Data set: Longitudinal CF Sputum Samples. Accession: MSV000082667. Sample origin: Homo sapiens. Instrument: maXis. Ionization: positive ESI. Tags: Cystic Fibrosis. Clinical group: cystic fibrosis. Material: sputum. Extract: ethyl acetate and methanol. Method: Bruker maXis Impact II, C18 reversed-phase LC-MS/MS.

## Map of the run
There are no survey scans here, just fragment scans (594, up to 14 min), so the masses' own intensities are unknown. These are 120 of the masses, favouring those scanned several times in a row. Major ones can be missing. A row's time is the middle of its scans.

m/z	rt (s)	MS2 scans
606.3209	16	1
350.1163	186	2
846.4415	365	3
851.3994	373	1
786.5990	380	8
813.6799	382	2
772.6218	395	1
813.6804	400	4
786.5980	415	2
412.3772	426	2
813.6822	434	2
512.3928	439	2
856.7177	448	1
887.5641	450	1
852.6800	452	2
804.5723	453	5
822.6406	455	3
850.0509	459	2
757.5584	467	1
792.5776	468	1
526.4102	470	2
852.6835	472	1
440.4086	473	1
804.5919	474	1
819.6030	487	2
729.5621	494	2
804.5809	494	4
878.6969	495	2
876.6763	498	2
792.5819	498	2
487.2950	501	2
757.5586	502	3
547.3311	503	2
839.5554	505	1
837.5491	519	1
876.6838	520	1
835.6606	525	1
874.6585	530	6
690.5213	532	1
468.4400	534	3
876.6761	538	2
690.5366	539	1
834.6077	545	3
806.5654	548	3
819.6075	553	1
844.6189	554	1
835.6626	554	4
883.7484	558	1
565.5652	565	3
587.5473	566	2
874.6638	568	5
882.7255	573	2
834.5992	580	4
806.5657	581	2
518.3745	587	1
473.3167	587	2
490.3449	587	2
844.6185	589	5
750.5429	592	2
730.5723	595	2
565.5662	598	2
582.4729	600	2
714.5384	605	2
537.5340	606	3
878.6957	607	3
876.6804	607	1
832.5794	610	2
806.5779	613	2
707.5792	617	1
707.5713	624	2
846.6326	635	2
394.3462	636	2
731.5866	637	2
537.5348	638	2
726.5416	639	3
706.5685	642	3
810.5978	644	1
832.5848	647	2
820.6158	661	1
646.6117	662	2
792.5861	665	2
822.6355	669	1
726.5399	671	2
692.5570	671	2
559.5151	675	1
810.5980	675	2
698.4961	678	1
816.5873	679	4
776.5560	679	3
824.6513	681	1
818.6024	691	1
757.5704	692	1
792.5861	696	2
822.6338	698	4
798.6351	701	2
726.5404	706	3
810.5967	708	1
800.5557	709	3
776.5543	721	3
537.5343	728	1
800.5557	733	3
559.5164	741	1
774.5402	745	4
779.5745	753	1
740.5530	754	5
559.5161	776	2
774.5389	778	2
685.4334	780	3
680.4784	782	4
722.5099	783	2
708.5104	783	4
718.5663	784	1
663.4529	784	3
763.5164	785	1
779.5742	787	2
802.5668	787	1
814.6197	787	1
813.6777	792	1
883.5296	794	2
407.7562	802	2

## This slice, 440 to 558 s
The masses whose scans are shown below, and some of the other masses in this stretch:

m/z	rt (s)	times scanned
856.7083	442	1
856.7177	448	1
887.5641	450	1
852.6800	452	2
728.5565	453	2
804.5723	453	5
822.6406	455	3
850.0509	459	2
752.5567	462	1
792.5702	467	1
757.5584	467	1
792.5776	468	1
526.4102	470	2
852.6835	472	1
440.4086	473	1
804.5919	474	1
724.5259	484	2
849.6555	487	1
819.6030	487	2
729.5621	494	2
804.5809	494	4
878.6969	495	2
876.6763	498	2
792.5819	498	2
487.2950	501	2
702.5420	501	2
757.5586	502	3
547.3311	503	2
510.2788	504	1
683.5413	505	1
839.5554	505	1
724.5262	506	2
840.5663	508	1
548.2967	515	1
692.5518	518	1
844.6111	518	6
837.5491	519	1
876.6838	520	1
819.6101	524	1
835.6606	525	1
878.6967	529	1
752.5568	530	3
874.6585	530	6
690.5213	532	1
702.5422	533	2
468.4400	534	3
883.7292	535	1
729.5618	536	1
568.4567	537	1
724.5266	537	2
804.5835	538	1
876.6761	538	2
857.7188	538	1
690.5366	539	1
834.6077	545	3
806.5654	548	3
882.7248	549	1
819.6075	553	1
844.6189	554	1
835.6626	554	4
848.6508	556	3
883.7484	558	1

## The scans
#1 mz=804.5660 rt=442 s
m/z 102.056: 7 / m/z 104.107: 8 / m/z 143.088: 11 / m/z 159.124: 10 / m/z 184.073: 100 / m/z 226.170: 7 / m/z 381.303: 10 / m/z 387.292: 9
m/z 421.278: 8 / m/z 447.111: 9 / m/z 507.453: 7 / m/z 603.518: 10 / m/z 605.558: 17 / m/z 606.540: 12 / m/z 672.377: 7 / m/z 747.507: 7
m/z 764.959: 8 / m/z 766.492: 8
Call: Best ion formula, uncertain: C43H83NO10P+. This scan alone may not settle the call. Confidence 0.71.
Peaks: 102.056 C4H8NO2+ | 104.107 C5H14NO+ | 507.453 C29H64O4P+ | 603.518 C35H71O7+ | 605.558 C36H78O4P+

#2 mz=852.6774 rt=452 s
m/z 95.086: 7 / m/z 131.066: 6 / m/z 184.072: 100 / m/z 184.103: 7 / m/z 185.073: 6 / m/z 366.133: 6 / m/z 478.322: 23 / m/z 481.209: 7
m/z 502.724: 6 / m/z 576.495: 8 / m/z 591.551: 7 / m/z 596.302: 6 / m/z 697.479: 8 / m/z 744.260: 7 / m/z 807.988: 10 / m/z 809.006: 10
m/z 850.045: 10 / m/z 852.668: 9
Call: Lipid: PC O-42:4 (C50H94NO7P, [M+H]+). Only the total of carbons and double bonds is known.
Peaks: 95.086 C7H11+ | 576.495 C36H66NO4+ | 591.551 C35H76O4P+

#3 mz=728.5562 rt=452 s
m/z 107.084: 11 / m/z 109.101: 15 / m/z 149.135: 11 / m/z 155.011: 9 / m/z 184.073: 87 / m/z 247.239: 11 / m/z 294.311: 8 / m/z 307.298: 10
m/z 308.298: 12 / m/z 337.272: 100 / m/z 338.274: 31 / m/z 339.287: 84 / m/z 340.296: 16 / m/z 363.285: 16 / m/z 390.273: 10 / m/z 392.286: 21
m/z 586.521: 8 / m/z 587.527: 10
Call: Ion formula C41H79NO7P+; adduct and structure open. Confidence 1.00. Likely class: Glycerophospholipids.
Peaks: 107.084 C8H11+ | 109.101 C8H13+ | 307.298 C21H39O+ | 337.272 C21H37O3+ | 339.287 C21H39O3+ | 363.285 C23H39O3+ | 390.273 C20H41NO4P+ | 586.521 C38H68NO3+

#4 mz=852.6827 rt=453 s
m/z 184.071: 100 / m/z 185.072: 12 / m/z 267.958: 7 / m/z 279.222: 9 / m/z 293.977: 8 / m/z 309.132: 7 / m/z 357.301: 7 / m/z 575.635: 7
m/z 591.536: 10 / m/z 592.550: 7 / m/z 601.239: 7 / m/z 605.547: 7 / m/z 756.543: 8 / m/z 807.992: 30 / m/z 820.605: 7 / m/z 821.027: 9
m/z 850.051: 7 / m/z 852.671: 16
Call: ether phosphatidylcholine; PC O-42:4; C50H94NO7P; [M+H]+. Sum composition; the individual chains are not resolved.
Peaks: 357.301 C21H41O4+ | 591.536 C38H71O4+ | 605.547 C39H73O4+

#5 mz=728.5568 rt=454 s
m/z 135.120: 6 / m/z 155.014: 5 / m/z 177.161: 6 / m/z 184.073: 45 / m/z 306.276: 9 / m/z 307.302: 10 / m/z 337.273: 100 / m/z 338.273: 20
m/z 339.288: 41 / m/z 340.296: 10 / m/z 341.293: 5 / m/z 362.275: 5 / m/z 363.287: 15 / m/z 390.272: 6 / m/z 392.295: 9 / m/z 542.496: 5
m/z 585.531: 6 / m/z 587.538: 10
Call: Ion formula C41H79NO7P+; adduct and structure open. Confidence 1.00.
Peaks: 306.276 C20H36NO+ | 337.273 C21H37O3+ | 339.288 C21H39O3+ | 363.287 C23H39O3+ | 587.538 C39H71O3+

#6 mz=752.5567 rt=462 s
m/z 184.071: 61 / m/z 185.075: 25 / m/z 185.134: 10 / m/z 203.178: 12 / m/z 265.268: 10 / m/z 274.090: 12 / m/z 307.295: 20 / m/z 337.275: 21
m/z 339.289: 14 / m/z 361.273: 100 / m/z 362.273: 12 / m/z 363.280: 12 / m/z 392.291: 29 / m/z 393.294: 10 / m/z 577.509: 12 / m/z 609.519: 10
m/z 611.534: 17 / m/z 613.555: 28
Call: Ion formula C43H79NO7P+; adduct and structure open. Confidence 0.99.
Peaks: 203.178 C15H23+ | 337.275 C21H37O3+ | 339.289 C21H39O3+ | 361.273 C23H37O3+ | 613.555 C41H73O3+

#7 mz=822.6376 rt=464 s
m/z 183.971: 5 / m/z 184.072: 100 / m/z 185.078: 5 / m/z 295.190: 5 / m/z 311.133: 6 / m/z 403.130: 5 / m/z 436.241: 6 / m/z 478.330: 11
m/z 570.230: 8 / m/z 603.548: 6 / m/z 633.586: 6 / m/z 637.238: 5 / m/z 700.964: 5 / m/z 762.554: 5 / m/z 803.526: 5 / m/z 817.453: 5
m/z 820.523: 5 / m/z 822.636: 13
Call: [M+H]+ of PC O-40:5, C48H88NO7P (rule-based lipid annotation).
Peaks: 295.190 C17H27O4+ | 478.330 C24H49NO6P+ | 603.548 C36H76O4P+ | 822.636 C48H89NO7P+ precursor

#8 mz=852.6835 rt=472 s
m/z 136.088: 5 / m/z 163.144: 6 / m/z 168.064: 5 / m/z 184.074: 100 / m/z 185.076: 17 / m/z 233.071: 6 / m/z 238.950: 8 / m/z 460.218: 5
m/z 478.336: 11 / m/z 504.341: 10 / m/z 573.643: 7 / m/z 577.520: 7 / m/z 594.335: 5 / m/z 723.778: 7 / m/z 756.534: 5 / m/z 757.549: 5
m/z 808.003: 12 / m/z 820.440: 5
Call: [M+H]+ of PC O-42:4, C50H94NO7P (rule-based lipid annotation). Sum composition; the individual chains are not resolved.
Peaks: 168.064 C8H10NO3+ | 504.341 C26H51NO6P+ | 577.520 C37H69O4+

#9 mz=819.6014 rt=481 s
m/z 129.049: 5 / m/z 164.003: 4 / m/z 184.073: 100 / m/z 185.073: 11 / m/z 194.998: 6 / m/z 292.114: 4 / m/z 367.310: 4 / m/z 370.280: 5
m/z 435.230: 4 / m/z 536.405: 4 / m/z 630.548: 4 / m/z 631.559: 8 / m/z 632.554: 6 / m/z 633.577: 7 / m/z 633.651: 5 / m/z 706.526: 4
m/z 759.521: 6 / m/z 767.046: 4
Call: Tentatively the lipid SM 42:7;O3 (C47H83N2O7P, [M+H]+). Confidence 0.57.
Peaks: 292.114 C22H14N+

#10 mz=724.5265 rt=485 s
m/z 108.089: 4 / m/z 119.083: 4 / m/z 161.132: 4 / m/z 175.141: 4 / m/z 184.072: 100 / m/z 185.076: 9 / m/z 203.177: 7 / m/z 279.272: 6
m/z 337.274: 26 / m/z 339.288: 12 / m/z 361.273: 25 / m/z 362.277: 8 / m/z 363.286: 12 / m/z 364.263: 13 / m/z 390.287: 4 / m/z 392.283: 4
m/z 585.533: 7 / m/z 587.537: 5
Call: Ion formula C41H75NO7P+; adduct and structure open. Confidence 0.94.
Peaks: 337.274 C21H37O3+ | 339.288 C21H39O3+ | 361.273 C23H37O3+ | 363.286 C23H39O3+ | 587.537 C39H71O3+

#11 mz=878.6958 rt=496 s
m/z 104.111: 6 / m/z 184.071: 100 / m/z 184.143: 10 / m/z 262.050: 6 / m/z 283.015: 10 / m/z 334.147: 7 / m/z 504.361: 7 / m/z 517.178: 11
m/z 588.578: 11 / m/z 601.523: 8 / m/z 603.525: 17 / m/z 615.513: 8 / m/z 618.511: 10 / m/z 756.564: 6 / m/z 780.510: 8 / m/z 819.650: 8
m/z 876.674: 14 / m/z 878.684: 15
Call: Lipid: PC O-44:5 (C52H96NO7P, [M+H]+). Only the total of carbons and double bonds is known.
Peaks: 504.361 C30H51NO3P+

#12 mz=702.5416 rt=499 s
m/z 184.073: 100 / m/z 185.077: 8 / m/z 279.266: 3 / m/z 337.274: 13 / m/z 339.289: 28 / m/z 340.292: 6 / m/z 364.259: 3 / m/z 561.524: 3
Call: Ion formula C39H77NO7P+; adduct and structure open. Confidence 0.96. Likely class: Glycerophospholipids.
Peaks: 337.274 C21H37O3+ | 339.289 C21H39O3+

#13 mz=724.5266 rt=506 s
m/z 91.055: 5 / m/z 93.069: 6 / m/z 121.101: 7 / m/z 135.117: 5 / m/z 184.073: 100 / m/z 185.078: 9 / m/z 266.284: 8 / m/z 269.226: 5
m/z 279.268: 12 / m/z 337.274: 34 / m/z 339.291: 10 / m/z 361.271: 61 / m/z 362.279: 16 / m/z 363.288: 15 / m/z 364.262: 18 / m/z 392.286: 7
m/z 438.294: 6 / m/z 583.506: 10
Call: Ion formula C39H76NNaO7P+; adduct and structure open. Another ion of the same compound would help confirm this. Confidence 0.91.
Peaks: 91.055 C7H7+ | 121.101 C9H13+ | 135.117 C10H15+ | 266.284 C18H36N+ | 279.268 C19H35O+ | 337.274 C21H37O3+ | 339.291 C21H39O3+ | 583.506 C37H68NaO3+

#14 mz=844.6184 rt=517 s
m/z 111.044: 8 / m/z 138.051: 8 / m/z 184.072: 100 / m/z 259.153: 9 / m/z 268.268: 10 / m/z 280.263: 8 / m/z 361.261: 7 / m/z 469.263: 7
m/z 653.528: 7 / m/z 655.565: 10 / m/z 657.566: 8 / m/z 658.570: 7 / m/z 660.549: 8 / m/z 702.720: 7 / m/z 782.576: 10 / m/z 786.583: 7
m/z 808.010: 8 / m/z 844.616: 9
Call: Ion formula C48H88NNaO7P+; adduct and structure open. Another ion of the same compound would help confirm this. Confidence 0.96.
Peaks: 111.044 C6H7O2+ | 138.051 C5H9NNaO2+ | 280.263 C18H34NO+ | 469.263 C23H43NaO6P+ | 844.616 C48H88NNaO7P+ precursor

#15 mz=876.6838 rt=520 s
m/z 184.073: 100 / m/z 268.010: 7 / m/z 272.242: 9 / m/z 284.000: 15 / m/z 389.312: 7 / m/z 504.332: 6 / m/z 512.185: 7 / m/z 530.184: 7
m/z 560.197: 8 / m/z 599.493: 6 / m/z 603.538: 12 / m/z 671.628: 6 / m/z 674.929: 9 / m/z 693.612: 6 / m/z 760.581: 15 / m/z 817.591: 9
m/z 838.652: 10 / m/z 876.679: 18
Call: Lipid: PC O-44:6 (C52H94NO7P, [M+H]+).
Peaks: 603.538 C39H71O4+ | 760.581 C49H79NO3P+ | 876.679 C52H95NO7P+ precursor

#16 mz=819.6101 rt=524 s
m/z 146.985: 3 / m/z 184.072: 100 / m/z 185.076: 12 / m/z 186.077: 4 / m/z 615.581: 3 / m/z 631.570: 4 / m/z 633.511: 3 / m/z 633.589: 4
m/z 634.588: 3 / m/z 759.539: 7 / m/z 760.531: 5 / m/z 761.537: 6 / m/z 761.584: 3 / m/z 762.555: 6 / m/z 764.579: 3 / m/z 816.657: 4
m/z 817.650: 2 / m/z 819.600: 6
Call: Tentatively the lipid PC O-40:7 (C48H84NO7P, [M+H]+). The selected precursor is its M+1 isotope peak. Confidence 0.51.

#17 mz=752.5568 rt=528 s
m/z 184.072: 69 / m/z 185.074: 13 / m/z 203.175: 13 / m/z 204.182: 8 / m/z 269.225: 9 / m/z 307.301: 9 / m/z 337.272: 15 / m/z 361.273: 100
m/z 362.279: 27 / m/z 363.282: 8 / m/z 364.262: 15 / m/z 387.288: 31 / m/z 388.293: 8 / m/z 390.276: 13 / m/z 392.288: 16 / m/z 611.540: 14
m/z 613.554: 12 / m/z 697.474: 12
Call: Ion formula C43H79NO7P+; adduct and structure open. Confidence 0.99.
Peaks: 269.225 C20H29+ | 307.301 C21H39O+ | 337.272 C21H37O3+ | 361.273 C23H37O3+ | 387.288 C25H39O3+ | 392.288 C20H43NO4P+ | 611.540 C41H71O3+ | 613.554 C41H73O3+

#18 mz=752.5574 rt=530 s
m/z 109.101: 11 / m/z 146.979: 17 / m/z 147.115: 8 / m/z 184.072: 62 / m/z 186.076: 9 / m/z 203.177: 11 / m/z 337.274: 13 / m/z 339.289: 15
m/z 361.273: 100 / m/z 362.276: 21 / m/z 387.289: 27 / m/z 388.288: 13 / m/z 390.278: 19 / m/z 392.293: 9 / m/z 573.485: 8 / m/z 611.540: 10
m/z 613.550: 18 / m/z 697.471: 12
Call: Ion formula C43H79NO7P+; adduct and structure open. Confidence 0.93.
Peaks: 109.101 C8H13+ | 147.115 C11H15+ | 203.177 C15H23+ | 337.274 C21H37O3+ | 339.289 C21H39O3+ | 361.273 C23H37O3+ | 387.289 C25H39O3+ | 573.485 C37H65O4+ | 611.540 C41H71O3+

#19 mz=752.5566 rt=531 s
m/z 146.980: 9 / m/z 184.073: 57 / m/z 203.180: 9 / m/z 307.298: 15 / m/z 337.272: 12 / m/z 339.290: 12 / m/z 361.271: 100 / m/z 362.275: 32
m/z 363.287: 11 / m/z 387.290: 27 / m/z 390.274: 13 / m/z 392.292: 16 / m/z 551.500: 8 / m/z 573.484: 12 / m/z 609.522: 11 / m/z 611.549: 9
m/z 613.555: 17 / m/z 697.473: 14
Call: Ion formula C43H79NO7P+; adduct and structure open. Confidence 0.99.
Peaks: 203.180 C15H23+ | 307.298 C21H39O+ | 337.272 C21H37O3+ | 339.290 C21H39O3+ | 361.271 C23H37O3+ | 363.287 C23H39O3+ | 387.290 C25H39O3+ | 390.274 C20H41NO4P+ | 551.500 C35H67O4+ | 573.484 C37H65O4+ | 611.549 C38H76O3P+ | 613.555 C41H73O3+

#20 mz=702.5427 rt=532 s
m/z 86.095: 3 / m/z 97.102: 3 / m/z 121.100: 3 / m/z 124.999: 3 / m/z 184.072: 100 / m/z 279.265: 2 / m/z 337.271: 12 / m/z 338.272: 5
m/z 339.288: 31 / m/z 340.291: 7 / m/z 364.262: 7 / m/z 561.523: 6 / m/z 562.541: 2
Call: Ion formula C39H77NO7P+; adduct and structure open. Confidence 0.96. Likely class: Glycerophospholipids.
Peaks: 337.271 C21H37O3+ | 339.288 C21H39O3+ | 561.523 C37H69O3+

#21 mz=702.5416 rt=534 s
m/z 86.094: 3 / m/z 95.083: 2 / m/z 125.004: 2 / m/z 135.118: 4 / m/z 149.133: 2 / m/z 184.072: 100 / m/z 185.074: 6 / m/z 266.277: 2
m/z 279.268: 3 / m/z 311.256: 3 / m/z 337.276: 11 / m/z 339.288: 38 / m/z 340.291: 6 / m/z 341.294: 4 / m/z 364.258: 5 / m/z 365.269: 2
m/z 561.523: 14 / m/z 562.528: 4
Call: Ion formula C39H77NO7P+; adduct and structure open. Confidence 0.96.
Peaks: 339.288 C21H39O3+ | 364.258 C18H39NO4P+ | 561.523 C37H69O3+

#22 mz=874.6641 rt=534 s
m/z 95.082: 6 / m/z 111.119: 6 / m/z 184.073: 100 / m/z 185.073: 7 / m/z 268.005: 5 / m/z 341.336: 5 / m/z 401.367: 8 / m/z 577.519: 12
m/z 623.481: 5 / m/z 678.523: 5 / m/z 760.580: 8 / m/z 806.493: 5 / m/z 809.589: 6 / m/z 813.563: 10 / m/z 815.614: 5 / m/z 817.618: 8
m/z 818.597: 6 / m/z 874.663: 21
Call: [M+H]+ of PC O-44:7, C52H92NO7P (rule-based lipid annotation). Only the total of carbons and double bonds is known.
Peaks: 577.519 C37H69O4+ | 818.597 C48H85NO7P+ (C4H8 lost) | 874.663 C52H93NO7P+ precursor

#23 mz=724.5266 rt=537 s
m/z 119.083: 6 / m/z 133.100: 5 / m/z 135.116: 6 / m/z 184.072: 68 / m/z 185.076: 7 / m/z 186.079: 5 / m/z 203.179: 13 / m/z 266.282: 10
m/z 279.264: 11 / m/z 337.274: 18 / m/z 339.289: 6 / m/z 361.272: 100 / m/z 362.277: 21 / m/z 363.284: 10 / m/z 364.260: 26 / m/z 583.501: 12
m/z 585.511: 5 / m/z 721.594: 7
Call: Ion formula C41H75NO7P+; adduct and structure open. Confidence 0.99.
Peaks: 133.100 C10H13+ | 135.116 C10H15+ | 203.179 C15H23+ | 266.282 C18H36N+ | 337.274 C21H37O3+ | 339.289 C21H39O3+ | 361.272 C23H37O3+

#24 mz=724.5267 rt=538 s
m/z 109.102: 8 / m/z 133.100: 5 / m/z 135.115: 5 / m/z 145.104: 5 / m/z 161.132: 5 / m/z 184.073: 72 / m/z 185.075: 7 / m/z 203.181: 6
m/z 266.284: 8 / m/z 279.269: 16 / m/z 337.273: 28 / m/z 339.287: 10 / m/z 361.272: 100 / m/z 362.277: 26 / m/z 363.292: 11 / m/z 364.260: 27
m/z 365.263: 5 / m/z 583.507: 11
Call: Ion formula C41H75NO7P+; adduct and structure open. Confidence 0.99.
Peaks: 109.102 C8H13+ | 133.100 C10H13+ | 135.115 C10H15+ | 161.132 C12H17+ | 266.284 C18H36N+ | 279.269 C19H35O+ | 337.273 C21H37O3+ | 339.287 C21H39O3+ | 361.272 C23H37O3+ | 583.507 C39H67O3+

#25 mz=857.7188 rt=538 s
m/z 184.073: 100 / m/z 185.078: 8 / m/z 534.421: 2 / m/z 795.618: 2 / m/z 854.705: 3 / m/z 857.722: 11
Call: Tentatively the lipid PC O-42:2 (C50H98NO7P, [M+H]+). The selected precursor is its M+1 isotope peak. Confidence 0.64.

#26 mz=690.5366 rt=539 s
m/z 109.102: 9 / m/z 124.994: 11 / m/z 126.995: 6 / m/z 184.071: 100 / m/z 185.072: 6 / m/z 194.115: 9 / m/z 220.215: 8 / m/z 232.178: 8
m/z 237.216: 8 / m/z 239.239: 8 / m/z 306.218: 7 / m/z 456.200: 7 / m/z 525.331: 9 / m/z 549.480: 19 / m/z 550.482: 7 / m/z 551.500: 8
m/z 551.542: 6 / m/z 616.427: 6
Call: Best ion formula, uncertain: C38H77NO7P+. Confidence 0.71.
Peaks: 194.115 C11H16NO2+ | 551.500 C35H67O4+ | 551.542 C36H71O3+

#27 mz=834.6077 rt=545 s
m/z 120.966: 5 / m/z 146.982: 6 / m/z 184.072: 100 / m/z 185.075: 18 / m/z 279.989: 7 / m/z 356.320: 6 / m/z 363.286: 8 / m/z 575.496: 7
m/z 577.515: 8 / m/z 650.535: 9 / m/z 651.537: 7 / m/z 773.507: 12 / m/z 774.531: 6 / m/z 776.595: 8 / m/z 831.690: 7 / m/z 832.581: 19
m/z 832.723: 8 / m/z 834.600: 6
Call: Tentatively the lipid PC 40:6 (C48H84NO8P, [M+H]+). This scan alone may not settle the call. Confidence 0.67.
Peaks: 363.286 C23H39O3+ | 651.537 C43H71O4+ | 834.600 C48H85NO8P+ precursor

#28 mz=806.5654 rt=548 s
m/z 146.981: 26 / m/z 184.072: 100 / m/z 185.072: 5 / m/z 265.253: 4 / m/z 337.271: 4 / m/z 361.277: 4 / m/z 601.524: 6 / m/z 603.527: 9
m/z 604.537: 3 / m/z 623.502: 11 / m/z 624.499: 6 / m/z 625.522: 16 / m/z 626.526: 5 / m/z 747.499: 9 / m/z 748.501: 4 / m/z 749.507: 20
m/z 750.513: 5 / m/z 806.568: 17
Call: C46H81NO8P+; most likely C46H80NO8P as [M+H]+. No structure assigned. Confidence 0.91. Likely class: Glycerophospholipids.
Peaks: 265.253 C18H33O+ | 625.522 C41H69O4+ | 747.499 C43H72O8P+ (C3H9N lost) | 749.507 C43H74O8P+ (C3H7N lost) | 806.568 C46H81NO8P+ precursor

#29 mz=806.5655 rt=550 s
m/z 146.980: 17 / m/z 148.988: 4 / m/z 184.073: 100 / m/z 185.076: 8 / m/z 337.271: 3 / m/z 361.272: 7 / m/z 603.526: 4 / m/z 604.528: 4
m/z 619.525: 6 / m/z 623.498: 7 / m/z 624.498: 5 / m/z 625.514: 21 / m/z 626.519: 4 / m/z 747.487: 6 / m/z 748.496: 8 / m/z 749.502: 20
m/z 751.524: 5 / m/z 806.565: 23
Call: C46H81NO8P+; most likely C46H80NO8P as [M+H]+. No structure assigned. Confidence 0.91.
Peaks: 361.272 C23H37O3+ | 748.496 C42H71NO8P+ (C4H10 lost) | 751.524 C43H76O8P+ (C3H5N lost) | 806.565 C46H81NO8P+ precursor

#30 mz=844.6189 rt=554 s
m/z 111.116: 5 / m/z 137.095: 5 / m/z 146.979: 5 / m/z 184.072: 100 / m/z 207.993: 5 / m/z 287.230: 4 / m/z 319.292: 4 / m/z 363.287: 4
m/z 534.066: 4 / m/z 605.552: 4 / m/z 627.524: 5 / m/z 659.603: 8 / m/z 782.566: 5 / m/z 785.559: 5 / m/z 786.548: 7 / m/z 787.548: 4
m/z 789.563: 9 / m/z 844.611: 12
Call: Tentatively the lipid PC 42:6 (C50H88NO8P, [M+H-H2O]+). This scan alone may not settle the call. Confidence 0.68.
Peaks: 111.116 C8H15+ | 137.095 C9H13O+ | 363.287 C23H39O3+ | 605.552 C39H73O4+ | 786.548 C46H77NO7P+ (C4H10 lost) | 844.611 C50H87NO7P+ precursor

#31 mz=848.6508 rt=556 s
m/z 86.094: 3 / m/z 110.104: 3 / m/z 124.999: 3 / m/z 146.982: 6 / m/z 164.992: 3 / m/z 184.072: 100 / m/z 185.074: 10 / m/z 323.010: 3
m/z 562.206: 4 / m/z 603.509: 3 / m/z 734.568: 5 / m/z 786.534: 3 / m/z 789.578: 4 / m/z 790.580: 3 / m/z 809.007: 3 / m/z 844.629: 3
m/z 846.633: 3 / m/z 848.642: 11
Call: Likely the lipid PC O-42:6 (C50H90NO7P, [M+H]+). Confidence 0.74.

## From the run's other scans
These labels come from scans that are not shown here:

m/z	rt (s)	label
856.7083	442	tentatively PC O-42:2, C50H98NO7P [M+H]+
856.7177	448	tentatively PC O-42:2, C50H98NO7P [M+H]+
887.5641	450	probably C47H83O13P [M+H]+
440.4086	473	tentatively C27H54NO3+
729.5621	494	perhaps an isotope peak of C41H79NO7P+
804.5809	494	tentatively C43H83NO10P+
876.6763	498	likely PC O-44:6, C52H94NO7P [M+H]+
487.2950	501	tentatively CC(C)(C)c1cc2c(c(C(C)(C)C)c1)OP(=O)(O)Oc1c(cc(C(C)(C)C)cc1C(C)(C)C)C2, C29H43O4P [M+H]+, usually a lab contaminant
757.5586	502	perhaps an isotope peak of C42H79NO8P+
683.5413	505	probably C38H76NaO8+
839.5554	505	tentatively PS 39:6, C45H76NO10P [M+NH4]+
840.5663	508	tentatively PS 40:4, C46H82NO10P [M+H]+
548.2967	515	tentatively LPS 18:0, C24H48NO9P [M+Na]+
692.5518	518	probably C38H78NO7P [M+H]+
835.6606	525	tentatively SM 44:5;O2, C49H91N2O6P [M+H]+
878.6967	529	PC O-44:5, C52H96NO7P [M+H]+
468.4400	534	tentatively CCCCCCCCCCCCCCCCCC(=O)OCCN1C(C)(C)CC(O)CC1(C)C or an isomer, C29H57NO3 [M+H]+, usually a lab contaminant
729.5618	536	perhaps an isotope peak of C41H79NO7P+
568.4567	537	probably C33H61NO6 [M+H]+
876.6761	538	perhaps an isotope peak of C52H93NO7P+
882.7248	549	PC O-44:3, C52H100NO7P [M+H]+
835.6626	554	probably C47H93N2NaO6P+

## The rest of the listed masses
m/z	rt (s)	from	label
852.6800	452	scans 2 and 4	PC O-42:4, C50H94NO7P [M+H]+
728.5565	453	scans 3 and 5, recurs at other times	C41H79NO7P+ (perhaps background, or a peak's tail)
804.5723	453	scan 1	tentatively C43H83NO10P+
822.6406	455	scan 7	PC O-40:5, C48H88NO7P [M+H]+
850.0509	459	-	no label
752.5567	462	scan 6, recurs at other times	C43H79NO7P+ (perhaps background, or a peak's tail)
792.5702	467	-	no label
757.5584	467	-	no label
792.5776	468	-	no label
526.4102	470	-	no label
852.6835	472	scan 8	PC O-42:4, C50H94NO7P [M+H]+
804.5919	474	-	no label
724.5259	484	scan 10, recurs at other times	C41H75NO7P+ (perhaps background, or a peak's tail)
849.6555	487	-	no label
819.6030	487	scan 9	tentatively SM 42:7;O3, C47H83N2O7P [M+H]+
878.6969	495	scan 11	PC O-44:5, C52H96NO7P [M+H]+
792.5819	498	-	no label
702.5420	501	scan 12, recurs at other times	C39H77NO7P+ (perhaps background, or a peak's tail)
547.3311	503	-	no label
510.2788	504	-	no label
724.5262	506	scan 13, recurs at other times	probably C39H76NNaO7P+ (perhaps background, or a peak's tail)
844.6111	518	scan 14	probably C48H88NNaO7P+
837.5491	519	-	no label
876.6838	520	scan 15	PC O-44:6, C52H94NO7P [M+H]+
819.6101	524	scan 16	perhaps an isotope peak of C48H85NO7P+
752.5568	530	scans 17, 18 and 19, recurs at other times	C43H79NO7P+ (perhaps background, or a peak's tail)
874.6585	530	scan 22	PC O-44:7, C52H92NO7P [M+H]+
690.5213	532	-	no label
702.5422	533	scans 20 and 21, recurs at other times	C39H77NO7P+ (perhaps background, or a peak's tail)
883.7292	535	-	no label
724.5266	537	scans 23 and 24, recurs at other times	C41H75NO7P+ (perhaps background, or a peak's tail)
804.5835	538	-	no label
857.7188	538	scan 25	perhaps an isotope peak of C50H99NO7P+
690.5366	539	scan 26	tentatively C38H77NO7P+
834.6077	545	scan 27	tentatively PC 40:6, C48H84NO8P [M+H]+
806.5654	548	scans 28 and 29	probably C46H80NO8P [M+H]+
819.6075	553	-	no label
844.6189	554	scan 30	tentatively PC 42:6, C50H88NO8P [M+H-H2O]+
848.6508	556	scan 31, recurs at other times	likely PC O-42:6, C50H90NO7P [M+H]+ (perhaps background, or a peak's tail)
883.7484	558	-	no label